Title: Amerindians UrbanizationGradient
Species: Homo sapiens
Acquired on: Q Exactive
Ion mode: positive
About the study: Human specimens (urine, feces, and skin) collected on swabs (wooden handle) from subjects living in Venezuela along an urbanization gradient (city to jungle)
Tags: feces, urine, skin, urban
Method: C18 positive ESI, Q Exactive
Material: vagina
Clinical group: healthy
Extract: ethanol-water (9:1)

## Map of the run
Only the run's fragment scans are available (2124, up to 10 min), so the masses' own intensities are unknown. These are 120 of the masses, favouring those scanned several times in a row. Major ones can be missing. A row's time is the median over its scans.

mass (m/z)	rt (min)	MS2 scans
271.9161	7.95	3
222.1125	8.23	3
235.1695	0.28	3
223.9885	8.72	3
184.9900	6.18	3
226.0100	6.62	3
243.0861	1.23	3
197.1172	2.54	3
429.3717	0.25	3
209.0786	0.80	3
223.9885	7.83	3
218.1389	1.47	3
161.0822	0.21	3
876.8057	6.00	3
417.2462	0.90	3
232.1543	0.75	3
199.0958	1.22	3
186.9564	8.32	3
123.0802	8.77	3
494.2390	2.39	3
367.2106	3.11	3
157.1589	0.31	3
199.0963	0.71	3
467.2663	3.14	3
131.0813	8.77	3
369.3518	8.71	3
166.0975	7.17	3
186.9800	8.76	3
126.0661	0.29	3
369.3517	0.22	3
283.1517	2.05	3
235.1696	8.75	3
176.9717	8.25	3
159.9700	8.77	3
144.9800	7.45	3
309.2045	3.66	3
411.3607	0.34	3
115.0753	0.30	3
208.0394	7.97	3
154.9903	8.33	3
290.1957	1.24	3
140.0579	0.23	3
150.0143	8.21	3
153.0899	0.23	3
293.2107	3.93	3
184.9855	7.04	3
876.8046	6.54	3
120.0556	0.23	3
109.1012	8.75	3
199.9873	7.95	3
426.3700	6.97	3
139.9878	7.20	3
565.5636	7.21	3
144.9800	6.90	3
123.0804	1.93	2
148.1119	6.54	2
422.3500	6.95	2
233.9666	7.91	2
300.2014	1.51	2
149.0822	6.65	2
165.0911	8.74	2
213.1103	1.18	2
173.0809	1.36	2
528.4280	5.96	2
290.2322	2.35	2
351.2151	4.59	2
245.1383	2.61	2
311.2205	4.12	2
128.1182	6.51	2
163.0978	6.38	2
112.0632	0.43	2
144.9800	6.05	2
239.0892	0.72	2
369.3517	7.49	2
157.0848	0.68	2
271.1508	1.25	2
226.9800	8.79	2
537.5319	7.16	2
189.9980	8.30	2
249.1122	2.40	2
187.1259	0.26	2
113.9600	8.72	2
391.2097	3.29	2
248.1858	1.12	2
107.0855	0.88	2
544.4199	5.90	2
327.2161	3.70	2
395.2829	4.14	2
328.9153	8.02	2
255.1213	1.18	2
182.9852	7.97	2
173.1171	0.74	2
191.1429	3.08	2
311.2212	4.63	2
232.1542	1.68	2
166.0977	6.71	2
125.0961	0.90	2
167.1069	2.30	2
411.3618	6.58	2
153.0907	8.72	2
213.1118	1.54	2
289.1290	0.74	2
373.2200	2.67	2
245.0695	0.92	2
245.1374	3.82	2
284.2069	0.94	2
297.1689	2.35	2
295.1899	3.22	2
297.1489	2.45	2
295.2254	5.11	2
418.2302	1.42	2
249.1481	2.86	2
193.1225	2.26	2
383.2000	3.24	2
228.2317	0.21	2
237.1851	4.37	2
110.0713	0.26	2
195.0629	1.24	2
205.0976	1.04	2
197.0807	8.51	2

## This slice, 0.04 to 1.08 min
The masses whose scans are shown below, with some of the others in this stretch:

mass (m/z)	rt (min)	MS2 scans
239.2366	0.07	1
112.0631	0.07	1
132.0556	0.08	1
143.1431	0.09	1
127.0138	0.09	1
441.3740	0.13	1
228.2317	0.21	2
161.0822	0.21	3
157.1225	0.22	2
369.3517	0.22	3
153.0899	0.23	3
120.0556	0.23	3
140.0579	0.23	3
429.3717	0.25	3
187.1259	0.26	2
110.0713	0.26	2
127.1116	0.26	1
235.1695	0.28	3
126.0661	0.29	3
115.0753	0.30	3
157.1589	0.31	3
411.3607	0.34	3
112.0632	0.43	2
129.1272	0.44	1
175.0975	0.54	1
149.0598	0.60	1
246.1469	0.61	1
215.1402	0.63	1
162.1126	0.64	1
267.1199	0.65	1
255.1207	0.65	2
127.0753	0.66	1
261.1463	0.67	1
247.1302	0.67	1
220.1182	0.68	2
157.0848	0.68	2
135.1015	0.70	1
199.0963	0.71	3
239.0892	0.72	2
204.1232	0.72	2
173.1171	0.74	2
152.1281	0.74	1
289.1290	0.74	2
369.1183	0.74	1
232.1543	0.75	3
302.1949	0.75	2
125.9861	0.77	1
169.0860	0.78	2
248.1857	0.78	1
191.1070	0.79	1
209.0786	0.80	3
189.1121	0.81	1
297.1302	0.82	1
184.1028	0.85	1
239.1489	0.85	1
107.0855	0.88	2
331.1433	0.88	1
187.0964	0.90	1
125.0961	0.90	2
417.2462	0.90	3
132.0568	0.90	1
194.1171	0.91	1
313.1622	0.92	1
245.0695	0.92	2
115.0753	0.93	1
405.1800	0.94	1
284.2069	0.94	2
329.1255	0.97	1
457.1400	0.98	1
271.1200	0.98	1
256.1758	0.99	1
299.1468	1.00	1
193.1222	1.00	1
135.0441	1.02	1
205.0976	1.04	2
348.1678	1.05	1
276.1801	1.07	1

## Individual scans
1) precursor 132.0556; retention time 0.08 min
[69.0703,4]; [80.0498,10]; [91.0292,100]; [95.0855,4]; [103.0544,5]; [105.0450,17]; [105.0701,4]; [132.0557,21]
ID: The ion is C7H6N3+.
Annotated peaks:
  91.0292 C5H3N2+ loss of C2H3N
  105.0450 C6H5N2+ loss of HCN
  132.0557 precursor

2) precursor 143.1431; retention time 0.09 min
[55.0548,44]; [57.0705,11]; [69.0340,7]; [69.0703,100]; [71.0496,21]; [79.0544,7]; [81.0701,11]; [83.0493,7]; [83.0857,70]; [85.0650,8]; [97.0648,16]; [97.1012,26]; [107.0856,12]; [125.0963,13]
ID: C9H19O+; most likely C9H18O as [M+H]+. No structure assigned.
Annotated peaks:
  55.0548 C4H7+ loss of C5H12O
  57.0705 C4H9+ loss of C5H10O
  69.0703 C5H9+ loss of C4H10O
  71.0496 C4H7O+ loss of C5H12
  81.0701 C6H9+
  83.0857 C6H11+ loss of C3H8O
  85.0650 C5H9O+ loss of C4H10
  97.1012 C7H13+ loss of C2H6O

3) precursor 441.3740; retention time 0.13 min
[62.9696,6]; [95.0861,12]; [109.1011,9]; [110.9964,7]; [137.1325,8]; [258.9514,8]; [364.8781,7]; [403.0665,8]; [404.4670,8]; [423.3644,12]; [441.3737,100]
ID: The ion is C30H49O2+.

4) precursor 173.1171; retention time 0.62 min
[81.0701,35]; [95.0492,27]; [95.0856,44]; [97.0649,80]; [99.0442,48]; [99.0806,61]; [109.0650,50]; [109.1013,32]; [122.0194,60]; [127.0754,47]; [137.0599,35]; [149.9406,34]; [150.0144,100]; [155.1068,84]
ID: C9H17O3+; most likely C9H16O3 as [M+H]+. No structure assigned.
Annotated peaks:
  81.0701 C6H9+ loss of C3H8O3
  95.0492 C6H7O+
  95.0856 C7H11+ loss of C2H6O3
  97.0649 C6H9O+ loss of C3H8O2
  99.0442 C5H7O2+ loss of C4H10O
  99.0806 C6H11O+ loss of C3H6O2
  109.0650 C7H9O+
  109.1013 C8H13+ loss of CH2O2 + H2O
  127.0754 C7H11O2+ loss of C2H6O
  155.1068 C9H15O2+ loss of H2O

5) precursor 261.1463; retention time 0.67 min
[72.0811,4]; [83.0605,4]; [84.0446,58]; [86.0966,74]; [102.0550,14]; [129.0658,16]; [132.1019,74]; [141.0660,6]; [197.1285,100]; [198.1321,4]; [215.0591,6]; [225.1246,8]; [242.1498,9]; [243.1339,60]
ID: C11H21N2O5+; most likely C11H20N2O5 as [M+H]+. No structure assigned. Likely class: Carboxylic acids and derivatives.
Possible structures for C11H20N2O5 [M+H]+ (probability):
  glutamylisoleucine, CCC(C)C(NC(=O)C(N)CCC(=O)O)C(=O)O: 43%
  Glu-Leu, CC(C)CC(NC(=O)C(N)CCC(=O)O)C(=O)O: 3%
  gamma-Glu-Ile, CCC(C)C(NC(=O)CCC(N)C(=O)O)C(=O)O: 3%
  other: 51%
Annotated peaks:
  83.0605 C4H7N2+ loss of C7H14O5
  84.0446 C4H6NO+ loss of C7H15NO4
  86.0966 C5H12N+ loss of C6H9NO5
  102.0550 C4H8NO2+ loss of C7H13NO3
  129.0658 C5H9N2O2+ loss of C6H12O3
  132.1019 C6H14NO2+ loss of C5H7NO3
  141.0660 C6H9N2O2+ loss of C5H12O3
  197.1285 C10H17N2O2+ loss of CH2O2 + H2O
  225.1246 C11H17N2O3+ loss of 2 H2O
  243.1339 C11H19N2O4+ loss of H2O

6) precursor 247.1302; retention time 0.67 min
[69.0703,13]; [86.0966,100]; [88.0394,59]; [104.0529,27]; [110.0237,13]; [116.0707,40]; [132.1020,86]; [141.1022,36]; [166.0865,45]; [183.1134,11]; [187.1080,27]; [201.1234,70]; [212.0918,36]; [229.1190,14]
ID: [M+H]+ of C10H18N2O5. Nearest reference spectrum aspartylleucine, CC(C)CC(NC(=O)C(N)CC(=O)O)C(=O)O; the fit is partial, so an isomer is as likely. Compound class: Carboxylic acids and derivatives.
Annotated peaks:
  69.0703 C5H9+ loss of C5H10N2O5
  86.0966 C5H12N+ loss of C5H7NO5
  88.0394 C3H6NO2+ loss of C7H13NO3
  110.0237 C5H4NO2+
  116.0707 C5H10NO2+ loss of C5H9NO3
  132.1020 C6H14NO2+ loss of C4H5NO3
  141.1022 C7H13N2O+ loss of C3H6O4
  166.0865 C9H12NO2+
  183.1134 C9H15N2O2+ loss of CH2O2 + H2O
  187.1080 C8H15N2O3+ loss of C2H4O2
  201.1234 C9H17N2O3+ loss of CH2O2
  212.0918 C10H14NO4+ loss of H2O + NH3
  229.1190 C10H17N2O4+ loss of H2O

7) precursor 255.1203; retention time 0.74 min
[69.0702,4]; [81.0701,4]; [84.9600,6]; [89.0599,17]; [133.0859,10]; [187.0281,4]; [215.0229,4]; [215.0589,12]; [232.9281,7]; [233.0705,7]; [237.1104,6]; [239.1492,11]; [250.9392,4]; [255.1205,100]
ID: C11H20NaO5+; most likely C11H20O5 as [M+Na]+. No structure assigned.
Annotated peaks:
  69.0702 C5H9+ loss of C6H11NaO5
  81.0701 C6H9+ loss of C5H11NaO5
  89.0599 C4H9O2+ loss of C7H11NaO3
  237.1104 C11H18NaO4+ loss of H2O
  255.1205 precursor

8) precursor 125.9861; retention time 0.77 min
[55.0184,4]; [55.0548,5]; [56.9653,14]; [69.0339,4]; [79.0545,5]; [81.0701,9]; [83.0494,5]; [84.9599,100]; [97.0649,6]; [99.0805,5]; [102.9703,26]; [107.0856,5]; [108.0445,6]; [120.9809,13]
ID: Probably not a sample metabolite as such: calcium adduct ion, CaC3H4NO2+.

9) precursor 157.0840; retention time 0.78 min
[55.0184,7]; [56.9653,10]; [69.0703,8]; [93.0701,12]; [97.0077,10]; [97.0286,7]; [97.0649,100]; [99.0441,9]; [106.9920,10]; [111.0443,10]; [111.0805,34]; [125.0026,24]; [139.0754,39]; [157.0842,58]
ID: Best ion formula, uncertain: C6H14NaO3+. This scan alone may not settle the call.

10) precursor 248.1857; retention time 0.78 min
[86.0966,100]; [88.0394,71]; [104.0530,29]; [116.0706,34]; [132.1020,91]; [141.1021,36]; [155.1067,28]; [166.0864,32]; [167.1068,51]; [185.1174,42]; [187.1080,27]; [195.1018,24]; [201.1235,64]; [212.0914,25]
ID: Best ion formula, uncertain: C12H26NO4+.
Annotated peaks:
  155.1067 C9H15O2+
  167.1068 C10H15O2+
  185.1174 C10H17O3+

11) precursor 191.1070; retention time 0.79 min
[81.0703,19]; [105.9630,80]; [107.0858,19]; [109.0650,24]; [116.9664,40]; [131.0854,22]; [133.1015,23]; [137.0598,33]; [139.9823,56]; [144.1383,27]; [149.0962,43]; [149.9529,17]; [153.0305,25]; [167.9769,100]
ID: The ion is C12H15O2+. This scan alone may not settle the call. Much of the strong signal is not assigned to this ion.

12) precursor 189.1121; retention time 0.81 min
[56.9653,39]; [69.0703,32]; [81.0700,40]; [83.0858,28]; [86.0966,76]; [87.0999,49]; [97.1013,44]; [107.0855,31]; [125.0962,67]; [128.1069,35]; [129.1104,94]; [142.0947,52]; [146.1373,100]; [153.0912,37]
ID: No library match. Formula: undetermined. Precursor loses 2 H2O to 153.0912. Low-mass fragments fit 97.1013 C7H13+, 86.0966 C5H12N+, 83.0858 C6H11+, 81.0700 C6H9+, 69.0703 C5H9+.

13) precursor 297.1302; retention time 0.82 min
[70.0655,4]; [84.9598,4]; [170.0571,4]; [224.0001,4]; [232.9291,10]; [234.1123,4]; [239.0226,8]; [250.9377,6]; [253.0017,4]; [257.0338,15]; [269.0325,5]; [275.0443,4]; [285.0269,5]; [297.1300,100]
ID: Reads as inorganic or metal-containing ion. This scan alone may not settle the call.

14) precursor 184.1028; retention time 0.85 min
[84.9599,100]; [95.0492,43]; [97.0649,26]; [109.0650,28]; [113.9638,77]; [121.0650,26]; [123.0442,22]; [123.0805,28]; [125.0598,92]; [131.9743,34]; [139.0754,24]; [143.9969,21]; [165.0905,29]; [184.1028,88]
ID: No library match. Formula: undetermined.

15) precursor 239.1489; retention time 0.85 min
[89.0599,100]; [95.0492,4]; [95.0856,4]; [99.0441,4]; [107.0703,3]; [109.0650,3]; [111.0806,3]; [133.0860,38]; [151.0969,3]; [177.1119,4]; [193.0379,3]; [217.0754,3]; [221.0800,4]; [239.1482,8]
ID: Likely pentaethylene glycol, OCCOCCOCCOCCOCCO (C10H22O6, [M+H]+). Likely class: Organooxygen compounds.
Possible structures for C10H22O6 [M+H]+ (probability):
  pentaethylene glycol, OCCOCCOCCOCCOCCO: 86%
  other: 14%
Annotated peaks:
  89.0599 C4H9O2+ loss of C6H14O4
  95.0492 C6H7O+
  239.1482 precursor

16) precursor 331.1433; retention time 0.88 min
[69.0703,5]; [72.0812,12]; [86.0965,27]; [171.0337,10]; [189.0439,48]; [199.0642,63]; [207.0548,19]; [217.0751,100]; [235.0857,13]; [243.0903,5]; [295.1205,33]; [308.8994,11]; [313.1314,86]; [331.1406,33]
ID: Reads as metal adduct ion.

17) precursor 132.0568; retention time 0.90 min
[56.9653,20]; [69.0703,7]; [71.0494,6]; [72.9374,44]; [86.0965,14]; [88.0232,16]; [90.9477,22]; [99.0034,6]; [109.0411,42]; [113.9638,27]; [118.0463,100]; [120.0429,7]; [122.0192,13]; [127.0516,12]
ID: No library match. Formula: undetermined. Low-mass fragments fit 71.0494 C4H7O+, 69.0703 C5H9+.

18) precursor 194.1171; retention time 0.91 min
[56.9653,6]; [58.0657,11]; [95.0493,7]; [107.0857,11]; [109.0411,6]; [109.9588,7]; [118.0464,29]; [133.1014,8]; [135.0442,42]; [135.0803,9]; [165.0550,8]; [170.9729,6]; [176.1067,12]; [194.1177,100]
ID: C11H16NO2+; most likely C11H15NO2 as [M+H]+. No structure assigned.
Annotated peaks:
  58.0657 C3H8N+ loss of C8H8O2
  95.0493 C6H7O+ loss of C5H9NO
  107.0857 C8H11+ loss of C3H5NO2
  135.0442 C8H7O2+ loss of C3H9N
  176.1067 C11H14NO+ loss of H2O
  194.1177 precursor

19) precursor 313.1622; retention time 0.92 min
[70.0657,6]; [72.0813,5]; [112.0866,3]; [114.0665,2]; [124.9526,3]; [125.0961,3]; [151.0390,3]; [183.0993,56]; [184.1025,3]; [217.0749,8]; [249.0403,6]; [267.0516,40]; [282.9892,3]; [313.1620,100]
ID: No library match. Formula: undetermined. Low-mass fragments fit 112.0866 C5H10N3+, 72.0813 C4H10N+, 70.0657 C4H8N+.

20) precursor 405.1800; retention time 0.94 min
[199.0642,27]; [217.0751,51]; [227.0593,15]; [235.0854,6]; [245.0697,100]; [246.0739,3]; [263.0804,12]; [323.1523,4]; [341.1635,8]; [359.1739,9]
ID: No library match. Tentative formulas, best first: C16H29N4O6S+, score 0.18.

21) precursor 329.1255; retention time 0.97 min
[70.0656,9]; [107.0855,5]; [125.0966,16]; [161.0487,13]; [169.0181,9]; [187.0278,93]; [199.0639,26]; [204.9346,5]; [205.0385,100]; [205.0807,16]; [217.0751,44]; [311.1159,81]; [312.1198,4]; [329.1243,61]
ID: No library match. Tentative formulas, best first: C15H22ClN2O4+, score 0.14. Precursor loses H2O to 311.1159. Low-mass fragments fit 70.0656 C4H8N+.

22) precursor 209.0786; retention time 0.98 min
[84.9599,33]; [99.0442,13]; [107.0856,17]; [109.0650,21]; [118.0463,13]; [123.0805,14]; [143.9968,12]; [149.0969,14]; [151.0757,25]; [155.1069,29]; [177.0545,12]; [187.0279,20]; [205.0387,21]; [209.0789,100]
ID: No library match. Formula: undetermined. Low-mass fragments fit 109.0650 C7H9O+, 107.0856 C8H11+.

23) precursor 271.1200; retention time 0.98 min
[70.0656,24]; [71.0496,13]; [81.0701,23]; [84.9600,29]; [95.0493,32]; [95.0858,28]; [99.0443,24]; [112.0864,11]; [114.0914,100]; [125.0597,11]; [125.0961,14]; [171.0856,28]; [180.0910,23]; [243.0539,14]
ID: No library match. Tentative formulas, best first: C13H20ClN2O2+, score 0.11. Low-mass fragments fit 112.0864 C5H10N3+, 99.0443 C5H7O2+, 95.0858 C7H11+, 95.0493 C6H7O+, 81.0701 C6H9+, 71.0496 C4H7O+, 70.0656 C4H8N+.

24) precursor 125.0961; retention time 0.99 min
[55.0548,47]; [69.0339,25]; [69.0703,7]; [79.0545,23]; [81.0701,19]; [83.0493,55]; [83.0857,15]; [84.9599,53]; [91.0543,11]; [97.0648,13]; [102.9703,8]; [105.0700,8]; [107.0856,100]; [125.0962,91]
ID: Best ion formula, uncertain: C8H13O+. Possibly formed in the source.
Annotated peaks:
  55.0548 C4H7+ loss of C4H6O
  69.0339 C4H5O+ loss of C4H8
  69.0703 C5H9+ loss of C3H4O
  79.0545 C6H7+ loss of C2H6O
  81.0701 C6H9+ loss of C2H4O
  83.0493 C5H7O+ loss of C3H6
  83.0857 C6H11+ loss of C2H2O
  91.0543 C7H7+
  97.0648 C6H9O+ loss of C2H4
  107.0856 C8H11+ loss of H2O

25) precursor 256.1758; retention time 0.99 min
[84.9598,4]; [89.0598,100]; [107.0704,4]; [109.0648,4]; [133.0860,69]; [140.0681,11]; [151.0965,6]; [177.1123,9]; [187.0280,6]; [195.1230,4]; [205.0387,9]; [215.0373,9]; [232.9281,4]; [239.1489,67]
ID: Likely pentaethylene glycol, OCCOCCOCCOCCOCCO (C10H22O6, [M+NH4]+). Likely class: Organooxygen compounds.
Possible structures for C10H22O6 [M+NH4]+ (probability):
  pentaethylene glycol, OCCOCCOCCOCCOCCO: 88%
  other: 12%
Annotated peaks:
  89.0598 C4H9O2+
  107.0704 C4H11O3+ loss of C6H15NO3
  151.0965 C6H15O4+ loss of C4H11NO2
  177.1123 C8H17O4+
  239.1489 C10H23O6+ loss of NH3

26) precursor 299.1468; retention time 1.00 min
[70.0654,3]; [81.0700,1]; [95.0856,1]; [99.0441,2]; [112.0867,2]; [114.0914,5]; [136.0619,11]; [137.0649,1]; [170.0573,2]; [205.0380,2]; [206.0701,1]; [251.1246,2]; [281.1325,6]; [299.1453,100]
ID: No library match. Formula: undetermined. Low-mass fragments fit 112.0867 C5H10N3+, 95.0856 C7H11+, 81.0700 C6H9+, 70.0654 C4H8N+.

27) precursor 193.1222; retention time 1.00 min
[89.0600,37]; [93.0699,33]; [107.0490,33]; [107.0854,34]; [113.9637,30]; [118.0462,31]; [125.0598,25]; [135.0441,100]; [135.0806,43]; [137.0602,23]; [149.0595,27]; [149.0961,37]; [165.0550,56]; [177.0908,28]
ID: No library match. Formula: undetermined. Precursor loses C4H8 to 137.0602, C5H8 to 125.0598. Low-mass fragments fit 107.0854 C8H11+, 93.0699 C7H9+, 89.0600 C4H9O2+.

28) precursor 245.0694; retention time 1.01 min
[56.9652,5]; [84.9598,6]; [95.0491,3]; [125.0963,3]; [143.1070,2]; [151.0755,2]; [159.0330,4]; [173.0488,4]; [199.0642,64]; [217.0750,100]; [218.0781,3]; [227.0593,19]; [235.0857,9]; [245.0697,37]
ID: Reads as metal adduct ion.

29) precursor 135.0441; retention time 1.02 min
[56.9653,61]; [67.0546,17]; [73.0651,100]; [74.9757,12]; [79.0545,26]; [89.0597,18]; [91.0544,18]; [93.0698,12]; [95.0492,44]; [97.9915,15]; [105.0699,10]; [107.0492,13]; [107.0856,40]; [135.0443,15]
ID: Best ion formula, uncertain: C8H7O2+. Much of the strong signal is not assigned to this ion.

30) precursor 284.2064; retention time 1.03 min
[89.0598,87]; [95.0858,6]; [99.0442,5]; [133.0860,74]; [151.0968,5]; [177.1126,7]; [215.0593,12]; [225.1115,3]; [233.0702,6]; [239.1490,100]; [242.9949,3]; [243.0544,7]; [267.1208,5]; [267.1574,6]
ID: C12H30NO6+; most likely C12H26O6 as [M+NH4]+. No structure assigned. Likely class: Organooxygen compounds.
Possible structures for C12H26O6 [M+NH4]+ (probability):
  3,6,9,12,15-Pentaoxaheptadecan-1-ol, CCOCCOCCOCCOCCOCCO: 30%
  other: 70%
Annotated peaks:
  89.0598 C4H9O2+
  95.0858 C7H11+
  99.0442 C5H7O2+
  151.0968 C6H15O4+ loss of C6H15NO2
  239.1490 C10H23O6+ loss of C2H7N

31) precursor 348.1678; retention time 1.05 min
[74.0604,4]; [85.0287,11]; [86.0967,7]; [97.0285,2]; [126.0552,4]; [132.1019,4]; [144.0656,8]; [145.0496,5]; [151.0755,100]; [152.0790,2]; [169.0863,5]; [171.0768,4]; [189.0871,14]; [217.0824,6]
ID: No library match. Formula: undetermined. Low-mass fragments fit 144.0656 C6H10NO3+, 86.0967 C5H12N+, 85.0287 C4H5O2+.

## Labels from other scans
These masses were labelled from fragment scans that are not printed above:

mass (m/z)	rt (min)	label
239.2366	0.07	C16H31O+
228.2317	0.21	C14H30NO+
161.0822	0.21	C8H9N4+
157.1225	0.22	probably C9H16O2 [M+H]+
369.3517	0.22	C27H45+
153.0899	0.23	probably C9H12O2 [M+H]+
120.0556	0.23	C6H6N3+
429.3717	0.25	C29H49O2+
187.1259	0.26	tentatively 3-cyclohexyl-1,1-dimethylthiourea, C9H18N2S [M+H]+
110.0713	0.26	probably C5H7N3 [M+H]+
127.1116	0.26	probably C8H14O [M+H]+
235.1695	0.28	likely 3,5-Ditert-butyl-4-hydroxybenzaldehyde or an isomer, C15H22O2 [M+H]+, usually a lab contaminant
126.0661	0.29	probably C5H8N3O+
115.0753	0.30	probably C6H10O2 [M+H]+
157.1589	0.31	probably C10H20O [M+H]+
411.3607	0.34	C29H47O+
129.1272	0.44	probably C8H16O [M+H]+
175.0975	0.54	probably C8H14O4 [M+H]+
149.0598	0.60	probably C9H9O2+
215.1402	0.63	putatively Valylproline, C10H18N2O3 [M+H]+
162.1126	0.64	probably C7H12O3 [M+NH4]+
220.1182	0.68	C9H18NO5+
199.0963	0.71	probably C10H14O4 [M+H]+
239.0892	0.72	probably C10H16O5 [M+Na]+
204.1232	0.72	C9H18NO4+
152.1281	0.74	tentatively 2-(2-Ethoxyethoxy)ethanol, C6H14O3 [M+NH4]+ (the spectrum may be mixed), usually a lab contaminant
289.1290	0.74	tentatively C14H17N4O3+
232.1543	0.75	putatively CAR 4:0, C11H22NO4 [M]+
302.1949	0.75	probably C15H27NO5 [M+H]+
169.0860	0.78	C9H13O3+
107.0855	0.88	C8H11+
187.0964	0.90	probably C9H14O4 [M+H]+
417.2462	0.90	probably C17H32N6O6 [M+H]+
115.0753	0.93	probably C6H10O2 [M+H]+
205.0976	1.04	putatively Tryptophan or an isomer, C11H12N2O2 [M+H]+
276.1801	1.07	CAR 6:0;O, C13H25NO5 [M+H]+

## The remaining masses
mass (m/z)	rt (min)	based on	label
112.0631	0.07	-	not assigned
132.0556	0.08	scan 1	C7H6N3+
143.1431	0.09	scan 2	probably C9H18O [M+H]+
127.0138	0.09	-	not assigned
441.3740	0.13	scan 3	probably C30H49O2+
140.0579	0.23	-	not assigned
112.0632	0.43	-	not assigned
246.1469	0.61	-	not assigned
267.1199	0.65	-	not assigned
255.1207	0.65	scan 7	probably C11H20O5 [M+Na]+
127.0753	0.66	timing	probably [M+H-H2O]+ of the molecule that gives 162.1126 (C7H12O3)
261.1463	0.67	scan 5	probably C11H20N2O5 [M+H]+
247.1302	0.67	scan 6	tentatively aspartylleucine or an isomer, C10H18N2O5 [M+H]+
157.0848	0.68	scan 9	tentatively C6H14NaO3+
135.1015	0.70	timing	probably [M+H]+ of the molecule that gives 152.1281 (tentatively 2-(2-Ethoxyethoxy)ethanol), usually a lab contaminant
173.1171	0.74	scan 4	probably C9H16O3 [M+H]+
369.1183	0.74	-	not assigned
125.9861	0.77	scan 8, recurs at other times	probably a calcium adduct ion (perhaps background, or a peak's tail)
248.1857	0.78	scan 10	tentatively C12H26NO4+
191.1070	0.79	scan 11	probably C12H15O2+ (the spectrum may be mixed)
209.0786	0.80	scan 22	not assigned
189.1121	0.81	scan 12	not assigned
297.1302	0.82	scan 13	probably an inorganic or metal-containing ion
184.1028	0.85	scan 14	not assigned
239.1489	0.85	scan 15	likely pentaethylene glycol, C10H22O6 [M+H]+, usually a lab contaminant
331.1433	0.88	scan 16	probably a metal adduct ion
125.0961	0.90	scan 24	tentatively C8H13O+
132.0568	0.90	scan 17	not assigned
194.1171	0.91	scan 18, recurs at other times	probably C11H15NO2 [M+H]+ (perhaps background, or a peak's tail)
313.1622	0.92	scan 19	not assigned
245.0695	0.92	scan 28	probably a metal adduct ion
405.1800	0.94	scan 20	not assigned
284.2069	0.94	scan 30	probably C12H26O6 [M+NH4]+
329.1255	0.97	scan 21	not assigned
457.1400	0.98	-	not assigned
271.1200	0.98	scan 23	not assigned
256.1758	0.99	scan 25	likely pentaethylene glycol, C10H22O6 [M+NH4]+, usually a lab contaminant
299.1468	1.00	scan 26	not assigned
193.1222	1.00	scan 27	not assigned
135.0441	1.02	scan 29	tentatively C8H7O2+ (the spectrum may be mixed)
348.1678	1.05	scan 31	not assigned

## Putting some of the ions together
- At 0.64 min, 2 masses probably come from one molecule, C7H12O3: 162.1126 [M+NH4]+ and 127.0753 [M+H-H2O]+.
- At 0.74 min, 2 masses probably come from one molecule, tentatively 2-(2-Ethoxyethoxy)ethanol (C6H14O3), usually a lab contaminant: 152.1281 [M+NH4]+ and 135.1015 [M+H]+.